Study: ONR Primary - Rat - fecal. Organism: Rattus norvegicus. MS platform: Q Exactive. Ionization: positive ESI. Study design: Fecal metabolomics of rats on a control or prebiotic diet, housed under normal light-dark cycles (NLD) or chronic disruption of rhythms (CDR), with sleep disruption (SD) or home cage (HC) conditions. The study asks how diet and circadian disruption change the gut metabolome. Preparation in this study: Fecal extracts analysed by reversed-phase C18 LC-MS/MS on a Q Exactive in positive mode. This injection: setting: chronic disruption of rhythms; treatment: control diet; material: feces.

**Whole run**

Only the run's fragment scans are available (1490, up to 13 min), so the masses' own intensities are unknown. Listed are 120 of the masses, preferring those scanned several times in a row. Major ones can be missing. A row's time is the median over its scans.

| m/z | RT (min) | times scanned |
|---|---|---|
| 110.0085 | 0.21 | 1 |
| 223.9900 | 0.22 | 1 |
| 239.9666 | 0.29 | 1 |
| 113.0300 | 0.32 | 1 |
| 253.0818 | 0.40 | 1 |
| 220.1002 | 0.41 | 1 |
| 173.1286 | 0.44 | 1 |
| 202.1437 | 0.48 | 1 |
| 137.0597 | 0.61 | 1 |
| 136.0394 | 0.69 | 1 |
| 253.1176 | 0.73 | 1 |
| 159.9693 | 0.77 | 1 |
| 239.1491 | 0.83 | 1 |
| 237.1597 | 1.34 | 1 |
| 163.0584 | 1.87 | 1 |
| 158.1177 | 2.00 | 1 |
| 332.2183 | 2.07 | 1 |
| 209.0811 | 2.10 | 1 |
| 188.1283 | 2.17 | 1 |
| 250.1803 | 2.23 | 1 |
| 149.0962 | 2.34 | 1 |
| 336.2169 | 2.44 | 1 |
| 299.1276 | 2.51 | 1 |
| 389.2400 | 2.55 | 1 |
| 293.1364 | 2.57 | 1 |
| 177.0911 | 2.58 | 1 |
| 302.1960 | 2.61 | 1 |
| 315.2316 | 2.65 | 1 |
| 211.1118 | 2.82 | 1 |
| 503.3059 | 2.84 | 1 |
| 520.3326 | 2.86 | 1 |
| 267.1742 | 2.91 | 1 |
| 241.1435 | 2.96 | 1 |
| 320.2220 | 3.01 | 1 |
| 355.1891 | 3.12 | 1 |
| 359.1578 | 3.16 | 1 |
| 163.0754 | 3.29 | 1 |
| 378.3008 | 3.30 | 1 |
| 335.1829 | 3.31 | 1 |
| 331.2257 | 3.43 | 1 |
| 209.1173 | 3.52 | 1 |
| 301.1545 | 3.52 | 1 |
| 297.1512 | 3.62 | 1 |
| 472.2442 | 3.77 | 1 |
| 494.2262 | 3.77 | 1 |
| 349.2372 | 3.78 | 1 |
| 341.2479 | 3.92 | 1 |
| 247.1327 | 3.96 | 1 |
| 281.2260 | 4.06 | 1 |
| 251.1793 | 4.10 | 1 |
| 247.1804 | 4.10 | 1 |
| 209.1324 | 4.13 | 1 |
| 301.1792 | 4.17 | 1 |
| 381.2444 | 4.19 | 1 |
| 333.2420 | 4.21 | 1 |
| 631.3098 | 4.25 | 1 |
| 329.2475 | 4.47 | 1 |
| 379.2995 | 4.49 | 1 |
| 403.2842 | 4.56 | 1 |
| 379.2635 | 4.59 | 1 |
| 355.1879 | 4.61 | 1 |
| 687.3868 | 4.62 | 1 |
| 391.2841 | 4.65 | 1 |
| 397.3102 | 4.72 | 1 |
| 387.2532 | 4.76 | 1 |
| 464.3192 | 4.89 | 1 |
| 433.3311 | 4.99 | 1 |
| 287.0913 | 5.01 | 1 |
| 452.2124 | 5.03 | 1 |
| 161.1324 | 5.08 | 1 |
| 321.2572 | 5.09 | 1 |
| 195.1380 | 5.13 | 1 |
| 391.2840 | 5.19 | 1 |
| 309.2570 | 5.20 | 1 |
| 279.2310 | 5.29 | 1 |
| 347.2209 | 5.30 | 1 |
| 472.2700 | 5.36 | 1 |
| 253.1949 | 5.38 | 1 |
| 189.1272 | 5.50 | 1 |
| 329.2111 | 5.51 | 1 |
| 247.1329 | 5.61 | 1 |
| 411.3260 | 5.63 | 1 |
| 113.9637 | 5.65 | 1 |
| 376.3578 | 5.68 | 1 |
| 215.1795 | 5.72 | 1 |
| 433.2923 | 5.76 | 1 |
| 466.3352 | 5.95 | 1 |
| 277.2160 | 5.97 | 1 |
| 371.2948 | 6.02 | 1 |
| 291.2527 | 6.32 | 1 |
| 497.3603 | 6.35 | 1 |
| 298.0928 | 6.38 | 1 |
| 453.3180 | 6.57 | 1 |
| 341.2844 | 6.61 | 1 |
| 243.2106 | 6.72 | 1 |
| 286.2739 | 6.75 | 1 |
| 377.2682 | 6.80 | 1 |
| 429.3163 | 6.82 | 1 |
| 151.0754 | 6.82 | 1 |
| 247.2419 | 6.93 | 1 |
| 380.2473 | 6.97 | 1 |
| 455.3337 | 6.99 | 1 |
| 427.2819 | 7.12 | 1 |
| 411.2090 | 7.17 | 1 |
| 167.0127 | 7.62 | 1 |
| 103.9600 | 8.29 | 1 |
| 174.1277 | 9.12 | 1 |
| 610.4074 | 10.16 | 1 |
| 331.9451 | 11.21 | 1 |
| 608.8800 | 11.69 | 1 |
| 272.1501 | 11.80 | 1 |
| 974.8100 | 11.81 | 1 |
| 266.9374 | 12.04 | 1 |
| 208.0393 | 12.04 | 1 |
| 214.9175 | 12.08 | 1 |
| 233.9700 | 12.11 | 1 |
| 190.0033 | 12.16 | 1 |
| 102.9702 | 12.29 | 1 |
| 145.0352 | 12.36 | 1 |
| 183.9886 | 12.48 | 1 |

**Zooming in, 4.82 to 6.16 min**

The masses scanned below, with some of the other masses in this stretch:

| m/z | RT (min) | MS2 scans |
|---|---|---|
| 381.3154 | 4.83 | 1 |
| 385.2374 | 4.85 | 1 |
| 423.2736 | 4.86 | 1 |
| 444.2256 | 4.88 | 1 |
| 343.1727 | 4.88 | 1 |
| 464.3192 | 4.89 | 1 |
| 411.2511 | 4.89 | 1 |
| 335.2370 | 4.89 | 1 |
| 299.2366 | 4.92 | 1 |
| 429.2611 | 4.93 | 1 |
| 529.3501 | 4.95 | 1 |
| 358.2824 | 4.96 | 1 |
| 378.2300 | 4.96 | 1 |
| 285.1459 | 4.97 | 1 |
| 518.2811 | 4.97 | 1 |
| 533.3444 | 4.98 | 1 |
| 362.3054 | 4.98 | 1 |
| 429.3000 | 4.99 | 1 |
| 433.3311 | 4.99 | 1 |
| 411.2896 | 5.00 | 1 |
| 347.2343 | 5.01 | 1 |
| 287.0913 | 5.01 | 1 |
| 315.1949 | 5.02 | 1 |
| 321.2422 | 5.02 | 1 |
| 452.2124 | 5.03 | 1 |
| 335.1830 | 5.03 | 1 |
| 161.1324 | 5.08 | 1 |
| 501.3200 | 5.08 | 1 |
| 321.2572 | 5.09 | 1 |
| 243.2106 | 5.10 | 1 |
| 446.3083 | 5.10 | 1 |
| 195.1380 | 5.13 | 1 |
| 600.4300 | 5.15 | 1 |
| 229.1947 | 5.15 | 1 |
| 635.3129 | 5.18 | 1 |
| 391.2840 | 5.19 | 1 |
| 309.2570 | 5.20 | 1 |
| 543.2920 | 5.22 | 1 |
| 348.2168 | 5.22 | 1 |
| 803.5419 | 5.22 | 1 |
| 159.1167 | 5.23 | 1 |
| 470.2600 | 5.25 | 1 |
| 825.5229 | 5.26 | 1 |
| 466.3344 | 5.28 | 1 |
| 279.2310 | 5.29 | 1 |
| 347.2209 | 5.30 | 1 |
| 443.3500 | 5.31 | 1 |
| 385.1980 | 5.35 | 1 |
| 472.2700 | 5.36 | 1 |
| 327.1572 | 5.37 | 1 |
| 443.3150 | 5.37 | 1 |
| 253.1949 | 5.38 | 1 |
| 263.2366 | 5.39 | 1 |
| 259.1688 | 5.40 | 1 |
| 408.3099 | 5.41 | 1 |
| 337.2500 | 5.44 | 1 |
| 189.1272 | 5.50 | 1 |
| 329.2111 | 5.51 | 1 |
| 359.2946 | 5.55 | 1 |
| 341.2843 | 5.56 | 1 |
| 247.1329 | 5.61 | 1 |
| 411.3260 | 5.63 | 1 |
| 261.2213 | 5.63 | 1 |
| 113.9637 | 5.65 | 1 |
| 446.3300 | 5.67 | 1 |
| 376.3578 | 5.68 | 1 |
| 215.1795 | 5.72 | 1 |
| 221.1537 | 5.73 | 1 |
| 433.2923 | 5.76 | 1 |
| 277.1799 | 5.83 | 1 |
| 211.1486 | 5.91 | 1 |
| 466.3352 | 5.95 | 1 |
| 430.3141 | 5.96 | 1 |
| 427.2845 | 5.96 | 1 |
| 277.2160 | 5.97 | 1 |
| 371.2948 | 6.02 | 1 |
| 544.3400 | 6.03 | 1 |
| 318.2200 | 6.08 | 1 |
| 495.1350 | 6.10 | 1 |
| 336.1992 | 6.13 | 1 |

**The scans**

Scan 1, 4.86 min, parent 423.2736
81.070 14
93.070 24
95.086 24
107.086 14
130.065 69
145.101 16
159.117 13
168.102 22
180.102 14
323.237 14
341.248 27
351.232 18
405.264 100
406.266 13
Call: C24H39O6+; most likely C24H38O6 as [M+H]+. No structure assigned. This scan alone may not settle the call.
Peaks:
  405.264: C24H37O5+ (H2O lost)
  351.232: C24H31O2+
  341.248: C23H33O2+
  323.237: C23H31O+
  159.117: C12H15+
  145.101: C11H13+
  107.086: C8H11+
  95.086: C7H11+
  93.070: C7H9+
  81.070: C6H9+

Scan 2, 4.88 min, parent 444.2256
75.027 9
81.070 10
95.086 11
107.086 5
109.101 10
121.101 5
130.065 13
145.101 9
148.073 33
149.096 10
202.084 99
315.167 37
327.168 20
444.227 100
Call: Ion formula probably C25H31N3NaO3+. This scan alone may not settle the call.
Peaks:
  444.227: precursor
  327.168: C17H24N2NaO3+
  315.167: C16H24N2NaO3+
  202.084: C10H13NNaO2+
  149.096: C10H13O+
  148.073: C7H11NNaO+
  145.101: C11H13+
  130.065: C9H8N+
  121.101: C9H13+
  109.101: C8H13+
  107.086: C8H11+
  95.086: C7H11+
  81.070: C6H9+

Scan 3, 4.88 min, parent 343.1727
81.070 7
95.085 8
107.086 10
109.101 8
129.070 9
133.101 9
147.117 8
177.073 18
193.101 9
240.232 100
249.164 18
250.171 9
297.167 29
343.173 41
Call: Losses from the precursor: CH2O2 to 297.167. Small ions: 147.117 C11H15+, 133.101 C10H13+, 129.070 C10H9+, 109.101 C8H13+, 107.086 C8H11+, 95.085 C7H11+, 81.070 C6H9+. Formula: undetermined. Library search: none.

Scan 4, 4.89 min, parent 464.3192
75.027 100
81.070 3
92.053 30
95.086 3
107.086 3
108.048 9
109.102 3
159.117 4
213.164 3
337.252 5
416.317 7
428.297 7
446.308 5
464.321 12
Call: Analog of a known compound (CSCCNC1CCC2(C)C(C1)CC(O)C1C2CC(O)C2(C)C(C(C)CCC(=O)O)CCC12); mass difference -18.0106, -H2O. Ion formula C27H46NO3S+. Treat the relationship as a lead only.
Peaks:
  464.321: precursor
  446.308: C27H44NO2S+ (H2O lost)
  428.297: C27H42NOS+ (2 H2O lost)
  337.252: C24H33O+
  213.164: C16H21+
  159.117: C12H15+
  109.102: C8H13+
  107.086: C8H11+
  95.086: C7H11+
  92.053: C3H10NS+
  81.070: C6H9+
  75.027: C3H7S+

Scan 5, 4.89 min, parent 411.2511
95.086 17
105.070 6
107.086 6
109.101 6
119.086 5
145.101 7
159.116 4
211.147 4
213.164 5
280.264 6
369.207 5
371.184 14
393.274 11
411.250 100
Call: C24H36NaO4+; most likely C24H36O4 as [M+Na]+. No structure assigned.
Chance of each structure for C24H36O4 [M+Na]+:
  3,7-Diketocholanic acid, CC(CCC(=O)O)C1CCC2C3C(=O)CC4CC(=O)CCC4(C)C3CCC12C 0.10
  3alpha,12alpha-Dihydroxy-5beta-chola-7,14-dien-24-oic Acid, CC(CCC(=O)O)C1CC=C2C3=CCC4CC(O)CCC4(C)C3CC(O)C21C 0.06
  something else 0.84
Peaks:
  411.250: precursor
  213.164: C16H21+
  159.116: C12H15+
  145.101: C11H13+
  119.086: C9H11+
  109.101: C8H13+
  107.086: C8H11+
  105.070: C8H9+
  95.086: C7H11+

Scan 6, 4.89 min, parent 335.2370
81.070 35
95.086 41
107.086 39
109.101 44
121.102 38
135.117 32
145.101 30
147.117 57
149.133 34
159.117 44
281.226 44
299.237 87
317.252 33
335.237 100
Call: Ion formula probably C24H31O+.
Chance of each structure for C24H34O3 [M+H-2H2O]+:
  3beta-Hydroxychola-5,16,22-trien-24-oic Acid, CC(C=CC(=O)O)C1=CCC2C3CC=C4CC(O)CCC4(C)C3CCC12C 0.12
  C=C1C(=O)OCC1C1CC=C2C3CCC4CC(O)CCC4(C)C3CCC21C 0.03
  something else 0.85
Peaks:
  335.237: precursor
  281.226: C21H29+ (C3H2O lost)
  159.117: C12H15+
  149.133: C11H17+
  147.117: C11H15+
  145.101: C11H13+
  135.117: C10H15+
  121.102: C9H13+
  109.101: C8H13+
  107.086: C8H11+
  95.086: C7H11+
  81.070: C6H9+

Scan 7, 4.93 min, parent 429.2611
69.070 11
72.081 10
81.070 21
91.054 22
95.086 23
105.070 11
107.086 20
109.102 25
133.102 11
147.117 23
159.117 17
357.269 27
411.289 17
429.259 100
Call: Small ions: 159.117 C12H15+, 147.117 C11H15+, 133.102 C10H13+, 109.102 C8H13+, 107.086 C8H11+, 105.070 C8H9+, 95.086 C7H11+, 91.054 C7H7+, 81.070 C6H9+, 72.081 C4H10N+, 69.070 C5H9+. Formula candidates: C22H41N2O2S2+ 0.13. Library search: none.

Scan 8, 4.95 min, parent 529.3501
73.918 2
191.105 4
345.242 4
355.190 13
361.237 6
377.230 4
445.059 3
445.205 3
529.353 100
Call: Ion formula probably C30H50NaO6+.

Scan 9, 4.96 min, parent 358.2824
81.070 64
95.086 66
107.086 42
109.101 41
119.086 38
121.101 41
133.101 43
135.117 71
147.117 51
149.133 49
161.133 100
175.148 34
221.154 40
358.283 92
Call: Small ions: 161.133 C12H17+, 149.133 C11H17+, 147.117 C11H15+, 135.117 C10H15+, 133.101 C10H13+, 121.101 C9H13+, 119.086 C9H11+, 109.101 C8H13+, 107.086 C8H11+, 95.086 C7H11+, 81.070 C6H9+. Formula: undetermined. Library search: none.

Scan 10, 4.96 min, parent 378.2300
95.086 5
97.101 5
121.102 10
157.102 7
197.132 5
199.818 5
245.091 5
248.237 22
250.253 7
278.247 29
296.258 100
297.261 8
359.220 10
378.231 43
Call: Small ions: 157.102 C12H13+, 121.102 C9H13+. Formula candidates: C18H36NO5S+ 0.32. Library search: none.

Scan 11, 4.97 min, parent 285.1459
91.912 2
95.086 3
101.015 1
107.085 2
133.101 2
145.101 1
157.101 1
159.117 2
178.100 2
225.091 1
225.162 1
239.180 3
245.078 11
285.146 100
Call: Ion formula C16H22NaO3+; adduct and structure open. This ion alone may not settle the call.

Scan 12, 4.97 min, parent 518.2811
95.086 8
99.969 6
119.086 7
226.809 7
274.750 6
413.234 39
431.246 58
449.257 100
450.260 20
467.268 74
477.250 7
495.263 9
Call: Small ions: 119.086 C9H11+, 95.086 C7H11+. Formula candidates: C29H41N3NaO2S+ 0.10. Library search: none.

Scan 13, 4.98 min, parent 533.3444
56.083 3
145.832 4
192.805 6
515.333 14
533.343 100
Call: Ion formula probably C29H50NaO7+. This scan alone may not settle the call.

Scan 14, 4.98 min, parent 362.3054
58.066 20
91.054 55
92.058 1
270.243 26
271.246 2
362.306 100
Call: [M]+ of C23H40NO2; probably C[N+](C)(CCCCCCCCCCCCCC(=O)O)Cc1ccccc1 or a near isomer. Likely class: Benzene and substituted derivatives.
Peaks:
  362.306: precursor
  270.243: C16H32NO2+ (C7H8 lost)
  91.054: C7H7+
  58.066: C3H8N+

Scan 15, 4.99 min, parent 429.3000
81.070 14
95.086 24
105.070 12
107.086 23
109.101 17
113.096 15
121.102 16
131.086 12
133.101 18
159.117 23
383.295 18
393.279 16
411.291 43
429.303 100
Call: Level 3: related to the [M+H-H2O]+ ion of Asiatic Acid, CC1CCC2(C(=O)O)CCC3(C)C(=CCC4C5(C)CC(O)C(O)C(C)(CO)C5CCC43C)C2C1C, with -C3H6 (-42.0470 Da). Ion formula C27H41O4+. The formula is firmer than the structure.
Peaks:
  429.303: precursor
  411.291: C27H39O3+ (H2O lost)
  393.279: C27H37O2+ (2 H2O lost)
  383.295: C26H39O2+ (CH2O2 lost)
  159.117: C12H15+
  133.101: C10H13+
  131.086: C10H11+
  121.102: C9H13+
  109.101: C8H13+
  107.086: C8H11+
  105.070: C8H9+
  95.086: C7H11+
  81.070: C6H9+

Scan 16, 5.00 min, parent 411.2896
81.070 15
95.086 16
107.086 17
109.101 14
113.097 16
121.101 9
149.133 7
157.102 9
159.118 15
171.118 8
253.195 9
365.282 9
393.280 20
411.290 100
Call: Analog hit: terpestacin | CC1=CCC2(C)C(=O)C(O)=C(C(C)CO)C2CC=C(C)C(O)CCC(C)=CCC1 | [M+H-H2O]+ | delta +26.0157 | +C2H2. Ion formula C27H39O3+. Treat the relationship as a lead only.
Peaks:
  411.290: precursor
  393.280: C27H37O2+ (H2O lost)
  171.118: C13H15+
  159.118: C12H15+
  157.102: C12H13+
  149.133: C11H17+
  121.101: C9H13+
  109.101: C8H13+
  107.086: C8H11+
  95.086: C7H11+
  81.070: C6H9+

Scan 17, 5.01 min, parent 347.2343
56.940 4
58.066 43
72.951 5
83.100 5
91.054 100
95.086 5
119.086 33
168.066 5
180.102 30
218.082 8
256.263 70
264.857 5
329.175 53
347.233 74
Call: Ion formula probably C20H31N2O3+.
Peaks:
  347.233: precursor
  218.082: C12H12NO3+
  180.102: C10H14NO2+
  168.066: C8H10NO3+
  119.086: C9H11+
  95.086: C7H11+
  91.054: C7H7+
  58.066: C3H8N+

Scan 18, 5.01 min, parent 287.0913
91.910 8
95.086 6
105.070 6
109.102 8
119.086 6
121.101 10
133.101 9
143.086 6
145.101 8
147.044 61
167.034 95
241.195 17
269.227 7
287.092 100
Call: Tentatively Sakuranetin, COc1cc(O)c2c(c1)OC(c1ccc(O)cc1)CC2=O or a related isomer (C16H14O5, [M+H]+).
Chance of each structure for C16H14O5 [M+H]+:
  Helichrysetin, COc1cc(O)cc(O)c1C(=O)C=Cc1ccc(O)cc1 0.11
  Sakuranetin, COc1cc(O)c2c(c1)OC(c1ccc(O)cc1)CC2=O 0.11
  COc1cc(O)cc2c1C(=O)CC(c1ccc(O)cc1)O2 0.03
  something else 0.75
Peaks:
  287.092: precursor
  167.034: C8H7O4+
  147.044: C9H7O2+
  143.086: C11H11+
  119.086: C9H11+
  105.070: C8H9+

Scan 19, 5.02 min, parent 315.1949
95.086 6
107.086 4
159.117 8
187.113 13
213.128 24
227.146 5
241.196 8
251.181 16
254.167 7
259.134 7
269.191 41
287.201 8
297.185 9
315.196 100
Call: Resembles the [M+H]+ spectrum of 7-oxo-13-epi-pimara-8,15-dien-18-oic acid (C=CC1(C)CCC2=C(C1)C(=O)CC1C(C)(C(=O)O)CCCC21C, m/z 317.2111); the precursor differs by -H2. That gives C20H26O3 ([M+H]+). Probably two fewer hydrogens (one more ring or double bond); the site is not known. The link is tentative.
Peaks:
  315.196: precursor
  297.185: C20H25O2+ (H2O lost)
  269.191: C19H25O+ (CH2O2 lost)
  259.134: C16H19O3+ (C4H8 lost)
  251.181: C19H23+ (CH2O2 + H2O lost)
  241.196: C18H25+ (C2H2O3 lost)
  213.128: C15H17O+
  187.113: C13H15O+
  159.117: C12H15+
  107.086: C8H11+
  95.086: C7H11+

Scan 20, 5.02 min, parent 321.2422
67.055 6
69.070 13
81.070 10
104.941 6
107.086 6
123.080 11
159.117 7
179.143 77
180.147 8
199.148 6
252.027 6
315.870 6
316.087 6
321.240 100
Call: Formula candidates: C20H33O3+ 0.70. Under C20H33O3+: fragment formulas: 179.143 C12H19O+, 159.117 C12H15+, 123.080 C8H11O+, 107.086 C8H11+, 81.070 C6H9+, 69.070 C5H9+, 67.055 C5H7+. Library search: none.

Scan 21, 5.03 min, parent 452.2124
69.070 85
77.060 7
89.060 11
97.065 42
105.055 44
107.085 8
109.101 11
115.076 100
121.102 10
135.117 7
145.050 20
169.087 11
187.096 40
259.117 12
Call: C19H34NO11+; most likely C19H30O11 as [M+NH4]+. No structure assigned. Likely class: Carboxylic acids and derivatives.
Peaks:
  259.117: C12H19O6+
  187.096: C9H15O4+
  169.087: C9H13O3+
  145.050: C6H9O4+
  135.117: C10H15+
  121.102: C9H13+
  115.076: C6H11O2+
  109.101: C8H13+
  107.085: C8H11+
  105.055: C4H9O3+
  97.065: C6H9O+
  89.060: C4H9O2+
  77.060: C3H9O2+
  69.070: C5H9+

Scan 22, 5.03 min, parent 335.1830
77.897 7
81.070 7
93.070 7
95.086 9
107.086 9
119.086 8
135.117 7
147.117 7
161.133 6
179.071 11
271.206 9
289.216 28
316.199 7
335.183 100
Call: Ion formula probably C17H28NaO5+. Likely class: Prenol lipids. This scan alone may not settle the call.
Peaks:
  335.183: precursor
  179.071: C10H11O3+
  161.133: C12H17+
  147.117: C11H15+
  135.117: C10H15+
  119.086: C9H11+
  107.086: C8H11+
  95.086: C7H11+
  93.070: C7H9+
  81.070: C6H9+

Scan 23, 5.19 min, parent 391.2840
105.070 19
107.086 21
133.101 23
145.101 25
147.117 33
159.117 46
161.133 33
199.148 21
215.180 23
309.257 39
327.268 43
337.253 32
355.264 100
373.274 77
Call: C24H38O4, seen as [M+H]+. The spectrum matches 12-Ketolithocholic acid, C1CC2C3CCC4CC(O)CCC4(C)C3CC(=O)C2(C)C1C(C)CCC(=O)O (MSI level 2). A positional isomer or stereoisomer could give the same spectrum.
Peaks:
  373.274: C24H37O3+ (H2O lost)
  355.264: C24H35O2+ (2 H2O lost)
  337.253: C24H33O+ (3 H2O lost)
  327.268: C23H35O+ (CH2O2 + H2O lost)
  309.257: C23H33+
  215.180: C16H23+
  199.148: C15H19+
  161.133: C12H17+
  159.117: C12H15+
  147.117: C11H15+
  145.101: C11H13+
  133.101: C10H13+
  107.086: C8H11+
  105.070: C8H9+

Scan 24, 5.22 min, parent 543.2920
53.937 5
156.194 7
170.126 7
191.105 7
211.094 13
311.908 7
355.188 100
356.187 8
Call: C29H44NaO8+; most likely C29H44O8 as [M+Na]+. No structure assigned.
Peaks:
  355.188: C20H28NaO4+
  211.094: C9H16NaO4+
  191.105: C10H16NaO2+

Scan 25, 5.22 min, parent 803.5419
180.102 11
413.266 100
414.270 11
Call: Elutes with scan 23, and together they fit one molecule, C24H38O4, as [M+H]+ there and [2M+Na]+ here. That would make the ion C48H76NaO8+.
Peaks:
  413.266: C24H38NaO4+

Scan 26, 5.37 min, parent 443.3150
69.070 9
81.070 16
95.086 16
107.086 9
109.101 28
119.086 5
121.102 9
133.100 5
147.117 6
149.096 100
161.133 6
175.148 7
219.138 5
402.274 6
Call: Ion formula C28H43O4+; adduct and structure open.
Peaks:
  219.138: C14H19O2+
  175.148: C13H19+
  161.133: C12H17+
  149.096: C10H13O+
  147.117: C11H15+
  121.102: C9H13+
  119.086: C9H11+
  109.101: C8H13+
  107.086: C8H11+
  95.086: C7H11+
  81.070: C6H9+
  69.070: C5H9+

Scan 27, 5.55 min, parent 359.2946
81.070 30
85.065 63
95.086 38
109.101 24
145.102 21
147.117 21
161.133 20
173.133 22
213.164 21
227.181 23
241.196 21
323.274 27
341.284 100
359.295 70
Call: Ion formula C24H39O2+; adduct and structure open.
Chance of each structure:
  CC(CCCO)C1CCC2=C3CCC4CC(O)CCC4(C)C3CC(O)C21C as [M+H-H2O]+ 0.17
  5beta-Cholane-3alpha,7alpha,12alpha,24-tetrol, CC(CCCO)C1CCC2C3C(O)CC4CC(O)CCC4(C)C3CC(O)C12C as [M+H-2H2O]+ 0.07
  something else 0.76
Peaks:
  359.295: precursor
  341.284: C24H37O+ (H2O lost)
  323.274: C24H35+ (2 H2O lost)
  241.196: C18H25+
  227.181: C17H23+
  213.164: C16H21+
  173.133: C13H17+
  161.133: C12H17+
  147.117: C11H15+
  145.102: C11H13+
  109.101: C8H13+
  95.086: C7H11+
  85.065: C5H9O+
  81.070: C6H9+

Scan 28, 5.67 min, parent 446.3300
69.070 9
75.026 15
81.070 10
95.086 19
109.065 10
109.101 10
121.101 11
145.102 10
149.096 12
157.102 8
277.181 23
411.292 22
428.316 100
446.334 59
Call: Small ions: 157.102 C12H13+, 149.096 C10H13O+, 145.102 C11H13+, 121.101 C9H13+, 109.101 C8H13+, 109.065 C7H9O+, 95.086 C7H11+, 81.070 C6H9+, 69.070 C5H9+. Formula: undetermined. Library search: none.

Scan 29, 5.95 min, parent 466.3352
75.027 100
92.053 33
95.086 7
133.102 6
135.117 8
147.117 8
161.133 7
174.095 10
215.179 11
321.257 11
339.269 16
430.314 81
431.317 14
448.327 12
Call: C27H48NO3S+; most likely C27H47NO3S as [M+H]+. No structure assigned. Likely class: Steroids and steroid derivatives.
Chance of each structure for C27H47NO3S [M+H]+:
  CSCCNC(=O)CCC(C)C1CCC2C3CCC4CC(O)CCC4(C)C3CC(O)C12C 0.16
  CSCCNC(=O)CCC(C)C1CCC2C3C(O)CC4CC(O)CCC4(C)C3CCC12C 0.11
  CSCCNC(=O)CCC(C)C1CCC2C3CC(O)C4CC(O)CCC4(C)C3CCC12C (in silico) 0.03
  something else 0.70
Peaks:
  430.314: C27H44NOS+ (2 H2O lost)
  339.269: C24H35O+
  321.257: C24H33+
  215.179: C16H23+
  174.095: C8H16NOS+
  161.133: C12H17+
  147.117: C11H15+
  135.117: C10H15+
  133.102: C10H13+
  95.086: C7H11+
  92.053: C3H10NS+
  75.027: C3H7S+

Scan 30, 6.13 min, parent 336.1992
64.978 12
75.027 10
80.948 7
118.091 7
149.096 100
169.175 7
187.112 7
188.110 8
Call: Ion formula C19H30NO2S+; adduct and structure open.
Peaks:
  188.110: C9H18NOS+
  187.112: C13H15O+
  149.096: C10H13O+
  75.027: C3H7S+

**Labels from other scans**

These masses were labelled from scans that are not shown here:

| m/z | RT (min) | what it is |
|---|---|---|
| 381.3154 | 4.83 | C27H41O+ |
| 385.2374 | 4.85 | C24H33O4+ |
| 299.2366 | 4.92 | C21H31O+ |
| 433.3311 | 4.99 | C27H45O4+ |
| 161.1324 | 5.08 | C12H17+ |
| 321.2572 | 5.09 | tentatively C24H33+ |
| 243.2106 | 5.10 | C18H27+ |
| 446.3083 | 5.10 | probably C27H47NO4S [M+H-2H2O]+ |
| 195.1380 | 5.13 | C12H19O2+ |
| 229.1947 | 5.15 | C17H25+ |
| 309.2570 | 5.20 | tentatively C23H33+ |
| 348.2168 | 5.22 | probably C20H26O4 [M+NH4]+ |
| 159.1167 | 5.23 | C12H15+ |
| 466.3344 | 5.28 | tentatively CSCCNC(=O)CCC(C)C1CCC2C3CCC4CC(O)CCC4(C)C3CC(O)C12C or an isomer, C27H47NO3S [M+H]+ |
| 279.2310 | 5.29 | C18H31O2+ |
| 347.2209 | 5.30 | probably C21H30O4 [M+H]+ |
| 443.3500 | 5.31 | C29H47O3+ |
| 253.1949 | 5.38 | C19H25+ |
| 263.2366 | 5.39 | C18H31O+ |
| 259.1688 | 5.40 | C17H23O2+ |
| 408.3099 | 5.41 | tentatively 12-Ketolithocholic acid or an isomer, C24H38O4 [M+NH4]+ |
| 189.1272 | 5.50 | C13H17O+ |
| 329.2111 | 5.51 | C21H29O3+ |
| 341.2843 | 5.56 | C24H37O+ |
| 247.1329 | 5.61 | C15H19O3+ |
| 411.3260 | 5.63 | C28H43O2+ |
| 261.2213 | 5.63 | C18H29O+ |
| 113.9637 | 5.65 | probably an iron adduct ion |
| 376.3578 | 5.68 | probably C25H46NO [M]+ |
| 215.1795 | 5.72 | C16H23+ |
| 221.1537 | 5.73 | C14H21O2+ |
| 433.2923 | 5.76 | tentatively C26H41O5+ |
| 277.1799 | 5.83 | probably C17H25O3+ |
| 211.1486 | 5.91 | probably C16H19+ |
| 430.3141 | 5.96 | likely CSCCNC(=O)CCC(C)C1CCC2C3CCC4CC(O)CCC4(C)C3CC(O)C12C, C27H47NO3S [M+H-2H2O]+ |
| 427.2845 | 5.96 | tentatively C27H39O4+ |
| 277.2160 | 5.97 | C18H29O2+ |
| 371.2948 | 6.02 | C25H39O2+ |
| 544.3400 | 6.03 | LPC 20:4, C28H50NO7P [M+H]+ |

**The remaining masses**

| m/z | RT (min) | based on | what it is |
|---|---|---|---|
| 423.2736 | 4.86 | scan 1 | probably C24H38O6 [M+H]+ |
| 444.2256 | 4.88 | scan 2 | tentatively C25H31N3NaO3+ |
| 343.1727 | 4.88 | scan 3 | unassigned |
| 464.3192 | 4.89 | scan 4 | C27H46NO3S+ |
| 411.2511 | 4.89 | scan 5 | probably C24H36O4 [M+Na]+ |
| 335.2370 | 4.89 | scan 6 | tentatively C24H31O+ |
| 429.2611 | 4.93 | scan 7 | unassigned |
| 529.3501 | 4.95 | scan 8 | tentatively C30H50NaO6+ |
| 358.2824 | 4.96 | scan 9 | unassigned |
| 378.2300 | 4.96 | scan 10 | unassigned |
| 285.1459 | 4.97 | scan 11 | probably C16H22NaO3+ |
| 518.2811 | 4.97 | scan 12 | unassigned |
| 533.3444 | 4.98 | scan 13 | tentatively C29H50NaO7+ |
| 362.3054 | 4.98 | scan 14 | likely C[N+](C)(CCCCCCCCCCCCCC(=O)O)Cc1ccccc1 or an isomer, C23H40NO2 [M]+ |
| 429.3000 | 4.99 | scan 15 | C27H41O4+ |
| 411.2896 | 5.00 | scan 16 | C27H39O3+ |
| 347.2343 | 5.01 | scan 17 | tentatively C20H31N2O3+ |
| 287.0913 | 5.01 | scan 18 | tentatively Sakuranetin or an isomer, C16H14O5 [M+H]+ |
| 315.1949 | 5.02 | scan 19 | probably C20H26O3 [M+H]+ |
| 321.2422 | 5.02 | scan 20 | unassigned |
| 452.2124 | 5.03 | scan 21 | probably C19H30O11 [M+NH4]+ |
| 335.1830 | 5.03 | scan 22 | tentatively C17H28NaO5+ |
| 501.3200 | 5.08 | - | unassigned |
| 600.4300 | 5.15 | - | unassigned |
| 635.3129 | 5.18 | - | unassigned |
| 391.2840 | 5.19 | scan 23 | putatively 12-Ketolithocholic acid, C24H38O4 [M+H]+ |
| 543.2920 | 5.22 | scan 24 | probably C29H44O8 [M+Na]+ |
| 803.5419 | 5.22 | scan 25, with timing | probably [2M+Na]+ of the molecule that gives 391.2840 (putatively 12-Ketolithocholic acid) |
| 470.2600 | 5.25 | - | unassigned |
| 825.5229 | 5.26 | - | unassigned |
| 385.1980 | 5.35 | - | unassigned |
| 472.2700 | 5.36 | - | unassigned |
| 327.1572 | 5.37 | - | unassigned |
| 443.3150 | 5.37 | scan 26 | C28H43O4+ |
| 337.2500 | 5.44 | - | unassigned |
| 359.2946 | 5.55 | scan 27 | C24H39O2+ |
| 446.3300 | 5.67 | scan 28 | unassigned |
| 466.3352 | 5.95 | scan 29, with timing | probably [M+H]+ of the molecule that gives 430.3141 (C27H47NO3S) |
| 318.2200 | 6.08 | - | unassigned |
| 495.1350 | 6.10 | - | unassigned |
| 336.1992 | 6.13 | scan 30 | C19H30NO2S+ |

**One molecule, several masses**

- At 5.19 min, 2 masses probably come from one molecule, putatively 12-Ketolithocholic acid (C24H38O4): 391.2840 [M+H]+ and 803.5419 [2M+Na]+.
- At 5.96 min, 2 masses probably come from one molecule, likely CSCCNC(=O)CCC(C)C1CCC2C3CCC4CC(O)CCC4(C)C3CC(O)C12C (C27H47NO3S): 430.3141 [M+H-2H2O]+ and 466.3352 [M+H]+.